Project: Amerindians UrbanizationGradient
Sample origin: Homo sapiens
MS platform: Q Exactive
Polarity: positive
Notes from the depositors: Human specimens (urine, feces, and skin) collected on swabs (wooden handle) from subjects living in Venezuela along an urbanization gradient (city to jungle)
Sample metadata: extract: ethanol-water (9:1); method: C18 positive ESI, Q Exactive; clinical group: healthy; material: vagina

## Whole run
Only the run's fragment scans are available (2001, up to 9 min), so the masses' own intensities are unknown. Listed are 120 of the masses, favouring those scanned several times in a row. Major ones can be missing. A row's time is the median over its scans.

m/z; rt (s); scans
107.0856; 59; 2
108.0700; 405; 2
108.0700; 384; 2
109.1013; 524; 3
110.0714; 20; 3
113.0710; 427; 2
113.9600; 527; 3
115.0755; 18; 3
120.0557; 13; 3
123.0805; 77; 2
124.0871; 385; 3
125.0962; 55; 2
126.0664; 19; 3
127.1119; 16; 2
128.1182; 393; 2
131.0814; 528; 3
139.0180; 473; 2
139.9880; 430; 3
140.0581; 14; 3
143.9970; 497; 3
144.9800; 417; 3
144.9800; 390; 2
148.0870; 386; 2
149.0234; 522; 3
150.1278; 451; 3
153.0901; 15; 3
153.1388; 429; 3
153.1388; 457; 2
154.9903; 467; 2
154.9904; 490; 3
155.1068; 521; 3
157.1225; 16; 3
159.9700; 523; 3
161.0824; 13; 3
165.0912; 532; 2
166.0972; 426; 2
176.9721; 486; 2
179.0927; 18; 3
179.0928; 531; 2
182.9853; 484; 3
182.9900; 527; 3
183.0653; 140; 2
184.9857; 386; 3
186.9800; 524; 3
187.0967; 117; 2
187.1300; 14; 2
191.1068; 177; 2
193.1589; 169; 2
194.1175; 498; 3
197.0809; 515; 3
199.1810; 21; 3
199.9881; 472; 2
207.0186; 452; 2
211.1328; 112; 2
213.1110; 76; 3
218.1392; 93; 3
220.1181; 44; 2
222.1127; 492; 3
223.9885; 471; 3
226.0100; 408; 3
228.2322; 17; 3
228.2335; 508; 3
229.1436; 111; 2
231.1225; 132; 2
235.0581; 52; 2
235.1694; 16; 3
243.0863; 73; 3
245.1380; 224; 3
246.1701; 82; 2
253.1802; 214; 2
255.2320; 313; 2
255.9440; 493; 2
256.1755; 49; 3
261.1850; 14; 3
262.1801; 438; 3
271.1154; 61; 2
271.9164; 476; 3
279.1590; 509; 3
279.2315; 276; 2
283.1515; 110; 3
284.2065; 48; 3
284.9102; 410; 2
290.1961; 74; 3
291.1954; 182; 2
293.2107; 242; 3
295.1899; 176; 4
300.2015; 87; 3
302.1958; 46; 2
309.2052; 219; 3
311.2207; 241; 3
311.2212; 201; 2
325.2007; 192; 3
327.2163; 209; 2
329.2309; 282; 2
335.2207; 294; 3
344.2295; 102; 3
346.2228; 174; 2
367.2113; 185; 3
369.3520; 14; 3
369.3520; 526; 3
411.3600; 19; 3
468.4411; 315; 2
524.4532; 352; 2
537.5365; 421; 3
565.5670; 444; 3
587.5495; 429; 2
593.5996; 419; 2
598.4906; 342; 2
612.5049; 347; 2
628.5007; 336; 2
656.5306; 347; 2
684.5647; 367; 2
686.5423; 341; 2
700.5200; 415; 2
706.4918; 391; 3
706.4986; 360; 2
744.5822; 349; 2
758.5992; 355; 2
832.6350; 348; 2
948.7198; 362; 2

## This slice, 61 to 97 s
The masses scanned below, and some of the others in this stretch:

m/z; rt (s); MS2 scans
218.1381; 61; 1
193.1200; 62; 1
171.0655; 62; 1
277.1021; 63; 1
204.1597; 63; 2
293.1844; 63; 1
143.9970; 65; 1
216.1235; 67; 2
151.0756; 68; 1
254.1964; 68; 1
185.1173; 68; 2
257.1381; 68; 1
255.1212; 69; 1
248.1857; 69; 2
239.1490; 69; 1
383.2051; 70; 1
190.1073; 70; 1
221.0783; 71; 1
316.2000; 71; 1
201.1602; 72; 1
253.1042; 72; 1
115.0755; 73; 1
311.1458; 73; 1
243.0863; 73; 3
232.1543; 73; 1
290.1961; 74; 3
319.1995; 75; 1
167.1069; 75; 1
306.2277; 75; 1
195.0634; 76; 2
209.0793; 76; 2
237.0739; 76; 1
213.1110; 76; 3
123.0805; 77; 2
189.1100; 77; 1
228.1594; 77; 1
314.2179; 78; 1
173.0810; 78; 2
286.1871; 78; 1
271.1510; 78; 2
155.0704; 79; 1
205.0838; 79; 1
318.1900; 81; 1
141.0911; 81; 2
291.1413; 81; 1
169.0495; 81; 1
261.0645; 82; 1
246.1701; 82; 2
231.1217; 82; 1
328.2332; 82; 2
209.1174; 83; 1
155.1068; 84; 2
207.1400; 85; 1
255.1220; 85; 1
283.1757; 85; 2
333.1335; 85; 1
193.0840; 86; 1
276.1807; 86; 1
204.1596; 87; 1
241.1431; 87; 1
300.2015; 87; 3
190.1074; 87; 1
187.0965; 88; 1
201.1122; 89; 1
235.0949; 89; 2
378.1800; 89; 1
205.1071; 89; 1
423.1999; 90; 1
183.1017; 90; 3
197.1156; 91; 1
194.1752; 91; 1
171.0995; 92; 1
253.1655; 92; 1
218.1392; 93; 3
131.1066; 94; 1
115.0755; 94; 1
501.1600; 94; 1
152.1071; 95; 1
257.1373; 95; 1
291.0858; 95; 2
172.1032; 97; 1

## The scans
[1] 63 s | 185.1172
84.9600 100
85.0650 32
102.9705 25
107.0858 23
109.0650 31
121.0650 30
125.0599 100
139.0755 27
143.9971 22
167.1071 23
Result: Ion C10H17O3+, likely [M+H]+ of C10H16O3; structure open.
Peak formulas, by exact mass: 85.0650 C5H9O+; 107.0858 C8H11+ (loss of C2H6O3); 109.0650 C7H9O+ (loss of C3H8O2); 121.0650 C8H9O+; 125.0599 C7H9O2+ (loss of C3H8O); 139.0755 C8H11O2+ (loss of C2H6O); 167.1071 C10H15O2+ (loss of H2O)

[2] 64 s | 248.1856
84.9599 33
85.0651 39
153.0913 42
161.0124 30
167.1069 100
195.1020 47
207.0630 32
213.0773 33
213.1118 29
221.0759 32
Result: Ion C12H26NO4+, likely [M+NH4]+ of C12H22O4; structure open.
Peak formulas, by exact mass: 85.0651 C5H9O+; 153.0913 C9H13O2+; 167.1069 C10H15O2+

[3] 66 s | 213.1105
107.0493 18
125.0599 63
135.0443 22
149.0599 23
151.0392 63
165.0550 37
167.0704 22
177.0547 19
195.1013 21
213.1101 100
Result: Best ion formula, uncertain: C9H18NaO4+. This spectrum alone may not be enough to confirm it.

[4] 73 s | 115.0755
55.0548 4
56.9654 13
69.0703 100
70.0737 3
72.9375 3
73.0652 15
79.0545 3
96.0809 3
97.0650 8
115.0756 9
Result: Ion C6H11O2+, likely [M+H]+ of C6H10O2; structure open.
Peak formulas, by exact mass: 55.0548 C4H7+ (loss of C2H4O2); 69.0703 C5H9+ (loss of CH2O2); 73.0652 C4H9O+ (loss of C2H2O); 97.0650 C6H9O+ (loss of H2O); 115.0756 C6H11O2+ (precursor)
Chance of each structure for C6H10O2 [M+H]+: Caprolactone, O=C1CCCCCO1 (0.26); 5-Hexanolide, CC1CCCC(=O)O1 (0.05); Gamma-Caprolactone, CCC1CCC(=O)O1 (0.04); other (0.65)

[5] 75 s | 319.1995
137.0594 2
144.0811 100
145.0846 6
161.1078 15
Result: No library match. No confident formula.

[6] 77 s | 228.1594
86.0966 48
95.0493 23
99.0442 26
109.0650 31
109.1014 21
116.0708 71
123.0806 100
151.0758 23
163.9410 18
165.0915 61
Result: The ion is C12H22NO3+.
Peak formulas, by exact mass: 95.0493 C6H7O+; 99.0442 C5H7O2+; 109.0650 C7H9O+; 109.1014 C8H13+; 151.0758 C9H11O2+; 165.0915 C10H13O2+

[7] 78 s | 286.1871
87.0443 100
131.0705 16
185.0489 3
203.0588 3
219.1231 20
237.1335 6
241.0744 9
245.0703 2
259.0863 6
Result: Best ion formula, uncertain: C11H28NO7+. A better scan would help confirm this.
Peak formulas, by exact mass: 87.0443 C4H7O2+; 131.0705 C6H11O3+; 219.1231 C10H19O5+; 237.1335 C10H21O6+
Chance of each structure for C11H24O7 [M+NH4]+: COC(O)COCCOCCOCCOCCO (0.10); other (0.90)

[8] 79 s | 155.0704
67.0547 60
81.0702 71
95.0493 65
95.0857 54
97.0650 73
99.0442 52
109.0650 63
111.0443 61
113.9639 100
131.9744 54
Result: The ion is C8H11O3+.
Peak formulas, by exact mass: 67.0547 C5H7+ (loss of C3H4O3); 81.0702 C6H9+ (loss of C2H2O3); 95.0493 C6H7O+ (loss of C2H4O2); 97.0650 C6H9O+ (loss of C2H2O2); 99.0442 C5H7O2+ (loss of C3H4O); 109.0650 C7H9O+ (loss of CH2O2); 111.0443 C6H7O2+ (loss of C2H4O)

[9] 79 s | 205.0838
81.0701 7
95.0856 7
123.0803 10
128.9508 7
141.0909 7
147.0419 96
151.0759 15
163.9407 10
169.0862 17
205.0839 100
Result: Best ion formula, uncertain: C10H14NaO3+.
Peak formulas, by exact mass: 81.0701 C6H9+; 95.0856 C7H11+; 141.0909 C8H13O2+ (loss of C2HNaO); 147.0419 C7H8NaO2+ (loss of C3H6O); 151.0759 C9H11O2+ (loss of CH3NaO); 169.0862 C9H13O3+ (loss of CHNa); 205.0839 C10H14NaO3+ (precursor)

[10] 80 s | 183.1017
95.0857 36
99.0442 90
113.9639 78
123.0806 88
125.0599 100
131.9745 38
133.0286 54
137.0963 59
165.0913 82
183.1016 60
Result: The ion is C10H15O3+.
Peak formulas, by exact mass: 95.0857 C7H11+ (loss of C3H4O3); 99.0442 C5H7O2+ (loss of C5H8O); 125.0599 C7H9O2+ (loss of C3H6O); 137.0963 C9H13O+ (loss of CH2O2); 165.0913 C10H13O2+ (loss of H2O); 183.1016 C10H15O3+ (precursor)

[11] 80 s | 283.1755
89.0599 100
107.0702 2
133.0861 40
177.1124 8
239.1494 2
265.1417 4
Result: Hexaethylene glycol, C12H26O7, [M+H]+, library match (level 2). SMILES OCCOCCOCCOCCOCCOCCO.
Peak formulas, by exact mass: 89.0599 C4H9O2+ (*CCOCCO); 133.0861 C6H13O3+ (*CCOCCOCCO); 177.1124 C8H17O4+ (*CCOCCOCCOCCO); 239.1494 C10H23O6+ (loss of C2H4O)

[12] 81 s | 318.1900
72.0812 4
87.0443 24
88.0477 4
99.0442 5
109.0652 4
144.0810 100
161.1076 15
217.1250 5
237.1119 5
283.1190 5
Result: Best ion formula, uncertain: C15H28NO6+. A better scan would help confirm this.
Peak formulas, by exact mass: 72.0812 C4H10N+; 87.0443 C4H7O2+; 99.0442 C5H7O2+; 109.0652 C7H9O+; 144.0810 C10H10N+; 237.1119 C13H17O4+

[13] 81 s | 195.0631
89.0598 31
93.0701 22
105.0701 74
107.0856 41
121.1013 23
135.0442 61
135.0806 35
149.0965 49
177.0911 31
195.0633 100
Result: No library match. No confident formula. Fragments with one fitting formula: 93.0701 C7H9+, 89.0598 C4H9O2+. Often a marker: 89.0598 (polyethylene glycol unit); isomers are possible.

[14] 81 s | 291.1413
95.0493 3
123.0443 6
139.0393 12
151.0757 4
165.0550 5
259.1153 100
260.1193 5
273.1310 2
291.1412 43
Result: Best ion formula, uncertain: C11H24NaO7+. This ion alone may not settle the call.
Peak formulas, by exact mass: 123.0443 C7H7O2+; 139.0393 C7H7O3+; 259.1153 C10H20NaO6+ (loss of CH4O); 291.1412 C11H24NaO7+ (precursor)

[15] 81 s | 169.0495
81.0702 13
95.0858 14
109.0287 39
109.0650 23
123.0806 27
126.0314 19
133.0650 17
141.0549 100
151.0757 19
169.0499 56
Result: Ion C8H9O4+, likely [M+H]+ of C8H8O4; structure open.
Peak formulas, by exact mass: 81.0702 C6H9+ (loss of C2O4); 109.0287 C6H5O2+ (loss of C2H4O2); 126.0314 C6H6O3+•; 141.0549 C7H9O3+ (loss of CO); 169.0499 C8H9O4+ (precursor)
Chance of each structure for C8H8O4 [M+H]+: 2,6-Dimethoxyquinone, COC1=CC(=O)C=C(OC)C1=O (0.18); 2,5-Dimethoxy-1,4-benzoquinone, COC1=CC(=O)C(OC)=CC1=O (0.14); 4,5-dimethoxycyclohexa-3,5-diene-1,2-dione, COC1=CC(=O)C(=O)C=C1OC (0.05); 3,5-dimethoxycyclohexa-3,5-diene-1,2-dione, COC1=CC(=O)C(=O)C(OC)=C1 (0.04); other (0.59)

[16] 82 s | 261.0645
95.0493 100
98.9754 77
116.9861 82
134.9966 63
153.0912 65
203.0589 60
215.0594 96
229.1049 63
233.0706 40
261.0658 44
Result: Likely calcium adduct ion: CaC9H17O6+.

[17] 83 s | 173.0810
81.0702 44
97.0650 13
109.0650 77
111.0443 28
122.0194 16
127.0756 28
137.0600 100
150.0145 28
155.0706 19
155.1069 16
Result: The ion is C8H13O4+.
Peak formulas, by exact mass: 81.0702 C6H9+ (loss of C2H4O4); 97.0650 C6H9O+ (loss of C2H4O3); 109.0650 C7H9O+ (loss of CH2O2 + H2O); 111.0443 C6H7O2+ (loss of C2H6O2); 127.0756 C7H11O2+ (loss of CH2O2); 137.0600 C8H9O2+ (loss of 2 H2O); 155.0706 C8H11O3+ (loss of H2O)

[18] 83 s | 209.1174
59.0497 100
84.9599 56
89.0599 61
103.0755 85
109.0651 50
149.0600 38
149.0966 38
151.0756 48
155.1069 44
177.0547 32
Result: The ion is C12H17O3+.
Peak formulas, by exact mass: 59.0497 C3H7O+; 103.0755 C5H11O2+; 109.0651 C7H9O+; 149.0600 C9H9O2+ (loss of C3H8O); 149.0966 C10H13O+ (loss of C2H4O2); 151.0756 C9H11O2+ (loss of C3H6O); 155.1069 C9H15O2+ (loss of C3H2O)

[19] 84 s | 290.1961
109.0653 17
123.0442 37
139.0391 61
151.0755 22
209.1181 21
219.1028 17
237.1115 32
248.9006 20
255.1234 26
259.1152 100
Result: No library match. No confident formula.

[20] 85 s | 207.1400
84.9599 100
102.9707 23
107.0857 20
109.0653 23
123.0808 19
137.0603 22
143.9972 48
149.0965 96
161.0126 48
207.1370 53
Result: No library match. No confident formula. Fragments with one fitting formula: 149.0965 C10H13O+, 137.0603 C8H9O2+, 109.0653 C7H9O+, 107.0857 C8H11+.

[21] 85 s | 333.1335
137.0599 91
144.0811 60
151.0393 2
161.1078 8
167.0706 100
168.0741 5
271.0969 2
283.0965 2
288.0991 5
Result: The ion is C18H21O6+.
Peak formulas, by exact mass: 137.0599 C8H9O2+; 167.0706 C9H11O3+

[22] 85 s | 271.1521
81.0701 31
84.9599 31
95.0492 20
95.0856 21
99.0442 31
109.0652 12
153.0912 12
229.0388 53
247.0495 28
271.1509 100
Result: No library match. No confident formula. Fragments with one fitting formula: 95.0856 C7H11+, 95.0492 C6H7O+, 81.0701 C6H9+.

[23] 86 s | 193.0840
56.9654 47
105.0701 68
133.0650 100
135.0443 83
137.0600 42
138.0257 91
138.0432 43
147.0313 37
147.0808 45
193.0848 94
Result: Best ion formula, uncertain: C9H14NaO3+. This spectrum alone may not be enough to confirm it.
Peak formulas, by exact mass: 105.0701 C8H9+; 133.0650 C9H9O+; 137.0600 C8H9O2+; 193.0848 C9H14NaO3+ (precursor)

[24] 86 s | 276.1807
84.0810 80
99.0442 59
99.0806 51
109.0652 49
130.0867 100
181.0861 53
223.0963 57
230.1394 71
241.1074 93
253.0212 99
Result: Ion C13H26NO5+, likely [M+H]+ of C13H25NO5; structure open. A better scan would help confirm this.
Peak formulas, by exact mass: 84.0810 C5H10N+; 99.0442 C5H7O2+; 99.0806 C6H11O+; 109.0652 C7H9O+; 130.0867 C6H12NO2+; 181.0861 C10H13O3+; 230.1394 C11H20NO4+ (loss of C2H6O)

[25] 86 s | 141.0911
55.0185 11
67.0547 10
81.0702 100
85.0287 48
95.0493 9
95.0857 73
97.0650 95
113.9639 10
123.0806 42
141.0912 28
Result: The ion is C8H13O2+.
Peak formulas, by exact mass: 55.0185 C3H3O+ (loss of C5H10O); 67.0547 C5H7+ (loss of C3H6O2); 81.0702 C6H9+ (loss of C2H4O2); 85.0287 C4H5O2+ (loss of C4H8); 95.0493 C6H7O+ (loss of C2H6O); 95.0857 C7H11+ (loss of CH2O2); 97.0650 C6H9O+ (loss of C2H4O); 141.0912 C8H13O2+ (precursor)

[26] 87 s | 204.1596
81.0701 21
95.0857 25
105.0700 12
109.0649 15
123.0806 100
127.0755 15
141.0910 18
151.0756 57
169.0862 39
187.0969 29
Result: Ion C10H22NO3+, likely [M+NH4]+ of C10H18O3; structure open.
Peak formulas, by exact mass: 81.0701 C6H9+; 95.0857 C7H11+; 105.0700 C8H9+; 109.0649 C7H9O+; 127.0755 C7H11O2+; 141.0910 C8H13O2+

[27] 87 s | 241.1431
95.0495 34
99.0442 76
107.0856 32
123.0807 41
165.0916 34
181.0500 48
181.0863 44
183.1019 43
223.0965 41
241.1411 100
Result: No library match. No confident formula. Fragments with one fitting formula: 107.0856 C8H11+, 99.0442 C5H7O2+, 95.0495 C6H7O+.

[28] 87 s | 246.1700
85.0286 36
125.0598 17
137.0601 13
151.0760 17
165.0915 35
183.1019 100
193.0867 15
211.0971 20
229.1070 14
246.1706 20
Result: Best ion formula, uncertain: C12H24NO4+.
Peak formulas, by exact mass: 85.0286 C4H5O2+; 125.0598 C7H9O2+; 151.0760 C9H11O2+; 165.0915 C10H13O2+; 183.1019 C10H15O3+; 246.1706 C12H24NO4+ (precursor)

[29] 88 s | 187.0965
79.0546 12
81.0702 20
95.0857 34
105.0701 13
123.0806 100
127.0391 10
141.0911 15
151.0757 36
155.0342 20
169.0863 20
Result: The ion is C9H15O4+.
Peak formulas, by exact mass: 79.0546 C6H7+; 81.0702 C6H9+; 95.0857 C7H11+ (loss of C2H4O4); 105.0701 C8H9+; 127.0391 C6H7O3+ (loss of C3H8O); 141.0911 C8H13O2+ (loss of CH2O2); 151.0757 C9H11O2+ (loss of 2 H2O); 169.0863 C9H13O3+ (loss of H2O)

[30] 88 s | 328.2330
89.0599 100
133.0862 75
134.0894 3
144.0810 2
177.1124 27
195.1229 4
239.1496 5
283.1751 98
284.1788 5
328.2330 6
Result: [M+NH4]+ of C14H30O7; best candidate, uncertain: CCOCCOCCOCCOCCOCCOCCO.
Peak formulas, by exact mass: 89.0599 C4H9O2+; 133.0862 C6H13O3+; 177.1124 C8H17O4+; 195.1229 C8H19O5+; 239.1496 C10H23O6+ (loss of C4H11NO); 283.1751 C12H27O7+ (loss of C2H7N); 328.2330 C14H34NO7+ (precursor)
Chance of each structure for C14H30O7 [M+NH4]+: CCOCCOCCOCCOCCOCCOCCO (0.63); other (0.37)

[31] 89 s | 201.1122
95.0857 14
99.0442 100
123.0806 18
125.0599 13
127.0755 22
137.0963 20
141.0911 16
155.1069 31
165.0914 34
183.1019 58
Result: Ion C10H17O4+, likely [M+H]+ of C10H16O4; structure open.
Peak formulas, by exact mass: 95.0857 C7H11+; 99.0442 C5H7O2+; 125.0599 C7H9O2+ (loss of C3H8O2); 127.0755 C7H11O2+ (loss of C3H6O2); 137.0963 C9H13O+ (loss of CH2O2 + H2O); 141.0911 C8H13O2+ (loss of C2H4O2); 155.1069 C9H15O2+ (loss of CH2O2); 165.0914 C10H13O2+ (loss of 2 H2O); 183.1019 C10H15O3+ (loss of H2O)
Chance of each structure for C10H16O4 [M+H]+: 6,9-dioxo-decanoic acid, CC(=O)CCC(=O)CCCCC(=O)O (0.31); other (0.69)

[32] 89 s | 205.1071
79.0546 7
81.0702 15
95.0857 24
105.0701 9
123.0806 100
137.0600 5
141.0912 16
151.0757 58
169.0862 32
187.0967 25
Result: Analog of Hydroxysebacic acid (O=C(O)CCCCCCC(O)CC(=O)O); mass difference -14.0157, -CH2. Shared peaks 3, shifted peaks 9. Formula C9H16O5, [M+H]+. Treat the relationship as a lead only.
Peak formulas, by exact mass: 79.0546 C6H7+; 81.0702 C6H9+; 95.0857 C7H11+; 105.0701 C8H9+; 141.0912 C8H13O2+ (loss of CH2O2 + H2O); 151.0757 C9H11O2+ (loss of 3 H2O); 169.0862 C9H13O3+ (loss of 2 H2O); 187.0967 C9H15O4+ (loss of H2O)

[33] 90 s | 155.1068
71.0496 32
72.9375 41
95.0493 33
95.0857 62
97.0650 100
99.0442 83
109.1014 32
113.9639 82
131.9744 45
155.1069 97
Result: The ion is C9H15O2+. May be an in-source fragment.
Peak formulas, by exact mass: 71.0496 C4H7O+ (loss of C5H8O); 95.0493 C6H7O+ (loss of C3H8O); 95.0857 C7H11+ (loss of C2H4O2); 97.0650 C6H9O+ (loss of C3H6O); 99.0442 C5H7O2+ (loss of C4H8); 109.1014 C8H13+ (loss of CH2O2); 155.1069 C9H15O2+ (precursor)

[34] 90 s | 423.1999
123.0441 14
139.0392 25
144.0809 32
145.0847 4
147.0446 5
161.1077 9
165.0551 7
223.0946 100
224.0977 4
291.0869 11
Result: Elutes with scan 31, and the two masses fit one molecule, C10H16O4, as [M+H]+ there and [2M+Na]+ here. The ion is then C20H32NaO8+.
Peak formulas, by exact mass: 123.0441 C7H7O2+; 139.0392 C7H7O3+; 147.0446 C9H7O2+; 165.0551 C9H9O3+; 223.0946 C10H16NaO4+

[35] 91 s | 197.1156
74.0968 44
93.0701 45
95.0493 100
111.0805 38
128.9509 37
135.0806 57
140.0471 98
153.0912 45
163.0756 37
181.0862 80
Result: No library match. No confident formula. Fragments with one fitting formula: 135.0806 C9H11O+, 111.0805 C7H11O+, 95.0493 C6H7O+, 93.0701 C7H9+, 74.0968 C4H12N+.

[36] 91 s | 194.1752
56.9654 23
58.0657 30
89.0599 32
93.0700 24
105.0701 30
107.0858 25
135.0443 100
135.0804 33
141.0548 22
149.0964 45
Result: Best ion formula, uncertain: C9H24NO3+. This spectrum alone may not be enough to confirm it.

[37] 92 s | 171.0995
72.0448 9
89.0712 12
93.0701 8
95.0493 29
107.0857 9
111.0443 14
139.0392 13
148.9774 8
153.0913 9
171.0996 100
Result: The ion is C7H16NaO3+. This ion alone may not settle the call.

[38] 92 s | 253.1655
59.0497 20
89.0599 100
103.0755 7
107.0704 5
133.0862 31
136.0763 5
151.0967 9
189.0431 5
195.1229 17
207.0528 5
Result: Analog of Tetraethyleneglycol monobutyl ether (CCCCOCCOCCOCCOCCO); mass difference +1.9793, +O -CH2. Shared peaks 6, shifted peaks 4. Formula C11H24O6, [M+H]+. The formula is firmer than the structure.
Peak formulas, by exact mass: 59.0497 C3H7O+; 89.0599 C4H9O2+; 103.0755 C5H11O2+; 107.0704 C4H11O3+; 133.0862 C6H13O3+; 151.0967 C6H15O4+; 195.1229 C8H19O5+ (loss of C3H6O)

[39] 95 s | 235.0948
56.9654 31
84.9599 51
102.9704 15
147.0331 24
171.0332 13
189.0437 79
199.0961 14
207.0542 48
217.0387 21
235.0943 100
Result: Best ion formula, uncertain: C11H16NaO4+. A better scan would help confirm this. Much of the strong signal is not assigned to this ion.

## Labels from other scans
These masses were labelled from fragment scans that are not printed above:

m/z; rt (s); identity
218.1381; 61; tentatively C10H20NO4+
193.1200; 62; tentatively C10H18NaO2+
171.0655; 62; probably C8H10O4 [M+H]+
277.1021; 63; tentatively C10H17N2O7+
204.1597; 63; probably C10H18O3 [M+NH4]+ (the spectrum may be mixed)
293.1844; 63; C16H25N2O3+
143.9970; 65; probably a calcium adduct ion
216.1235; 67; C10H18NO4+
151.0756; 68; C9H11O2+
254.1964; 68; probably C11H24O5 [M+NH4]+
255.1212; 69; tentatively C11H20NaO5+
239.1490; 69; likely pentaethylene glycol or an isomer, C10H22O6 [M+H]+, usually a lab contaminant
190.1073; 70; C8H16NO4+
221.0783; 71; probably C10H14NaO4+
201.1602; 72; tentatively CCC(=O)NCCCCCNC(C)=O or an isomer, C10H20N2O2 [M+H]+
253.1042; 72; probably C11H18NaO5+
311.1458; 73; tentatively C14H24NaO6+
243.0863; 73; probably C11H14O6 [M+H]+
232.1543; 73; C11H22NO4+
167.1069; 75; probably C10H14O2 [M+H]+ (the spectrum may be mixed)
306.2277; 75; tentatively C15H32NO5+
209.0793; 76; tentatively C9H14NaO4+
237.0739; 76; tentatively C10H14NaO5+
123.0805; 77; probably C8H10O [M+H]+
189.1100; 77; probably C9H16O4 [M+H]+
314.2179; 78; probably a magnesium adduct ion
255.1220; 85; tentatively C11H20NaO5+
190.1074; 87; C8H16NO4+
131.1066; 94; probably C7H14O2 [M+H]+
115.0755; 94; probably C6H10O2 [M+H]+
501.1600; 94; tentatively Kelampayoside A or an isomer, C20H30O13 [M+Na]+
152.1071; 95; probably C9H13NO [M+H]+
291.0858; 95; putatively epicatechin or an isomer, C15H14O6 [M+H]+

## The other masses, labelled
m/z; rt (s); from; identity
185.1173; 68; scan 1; probably C10H16O3 [M+H]+
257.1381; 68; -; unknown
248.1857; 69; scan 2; probably C12H22O4 [M+NH4]+
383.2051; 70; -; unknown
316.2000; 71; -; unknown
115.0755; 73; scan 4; probably C6H10O2 [M+H]+
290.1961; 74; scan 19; unknown
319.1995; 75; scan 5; unknown
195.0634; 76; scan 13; unknown
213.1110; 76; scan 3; tentatively C9H18NaO4+
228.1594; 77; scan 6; C12H22NO3+
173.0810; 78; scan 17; C8H13O4+
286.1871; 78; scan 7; tentatively C11H28NO7+
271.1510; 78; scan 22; unknown
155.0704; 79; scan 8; C8H11O3+
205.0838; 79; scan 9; tentatively C10H14NaO3+
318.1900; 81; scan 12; tentatively C15H28NO6+
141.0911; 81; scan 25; C8H13O2+
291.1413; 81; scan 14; tentatively C11H24NaO7+
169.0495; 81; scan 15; probably C8H8O4 [M+H]+
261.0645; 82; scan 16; probably a calcium adduct ion
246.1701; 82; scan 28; tentatively C12H24NO4+
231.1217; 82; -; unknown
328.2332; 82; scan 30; tentatively CCOCCOCCOCCOCCOCCOCCO, C14H30O7 [M+NH4]+, usually a lab contaminant
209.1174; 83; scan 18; C12H17O3+
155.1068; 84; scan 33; C9H15O2+
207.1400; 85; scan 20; unknown
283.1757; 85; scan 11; putatively Hexaethylene glycol, C12H26O7 [M+H]+, usually a lab contaminant
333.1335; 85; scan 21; C18H21O6+
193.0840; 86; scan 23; tentatively C9H14NaO3+
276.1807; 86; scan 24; probably C13H25NO5 [M+H]+
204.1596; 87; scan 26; probably C10H18O3 [M+NH4]+
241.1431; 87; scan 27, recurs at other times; unknown (perhaps background, or a peak's tail)
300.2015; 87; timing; probably [M+NH4]+ of the molecule that gives 283.1757 (putatively Hexaethylene glycol), usually a lab contaminant
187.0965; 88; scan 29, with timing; probably [M+H-H2O]+ of the molecule that gives 205.1071 (C9H16O5)
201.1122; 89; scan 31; probably C10H16O4 [M+H]+
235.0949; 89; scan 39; tentatively C11H16NaO4+ (the spectrum may be mixed)
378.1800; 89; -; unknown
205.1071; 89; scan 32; probably C9H16O5 [M+H]+
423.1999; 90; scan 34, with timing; probably [2M+Na]+ of the molecule that gives 201.1122 (C10H16O4)
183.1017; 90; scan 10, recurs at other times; C10H15O3+ (perhaps background, or a peak's tail)
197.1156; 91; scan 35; unknown
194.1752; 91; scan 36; tentatively C9H24NO3+
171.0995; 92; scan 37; probably C7H16NaO3+
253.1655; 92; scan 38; probably C11H24O6 [M+H]+
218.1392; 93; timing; probably [M+NH4]+ of the molecule that gives 201.1122 (C10H16O4)
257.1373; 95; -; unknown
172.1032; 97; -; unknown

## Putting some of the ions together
- At 85 s, 2 masses probably come from one molecule, putatively Hexaethylene glycol (C12H26O7), usually a lab contaminant: 283.1757 [M+H]+ and 300.2015 [M+NH4]+.
- At 89 s, 3 masses probably come from one molecule, C10H16O4: 201.1122 [M+H]+, 218.1392 [M+NH4]+ and 423.1999 [2M+Na]+.
- At 89 s, 2 masses probably come from one molecule, C9H16O5: 205.1071 [M+H]+ and 187.0965 [M+H-H2O]+.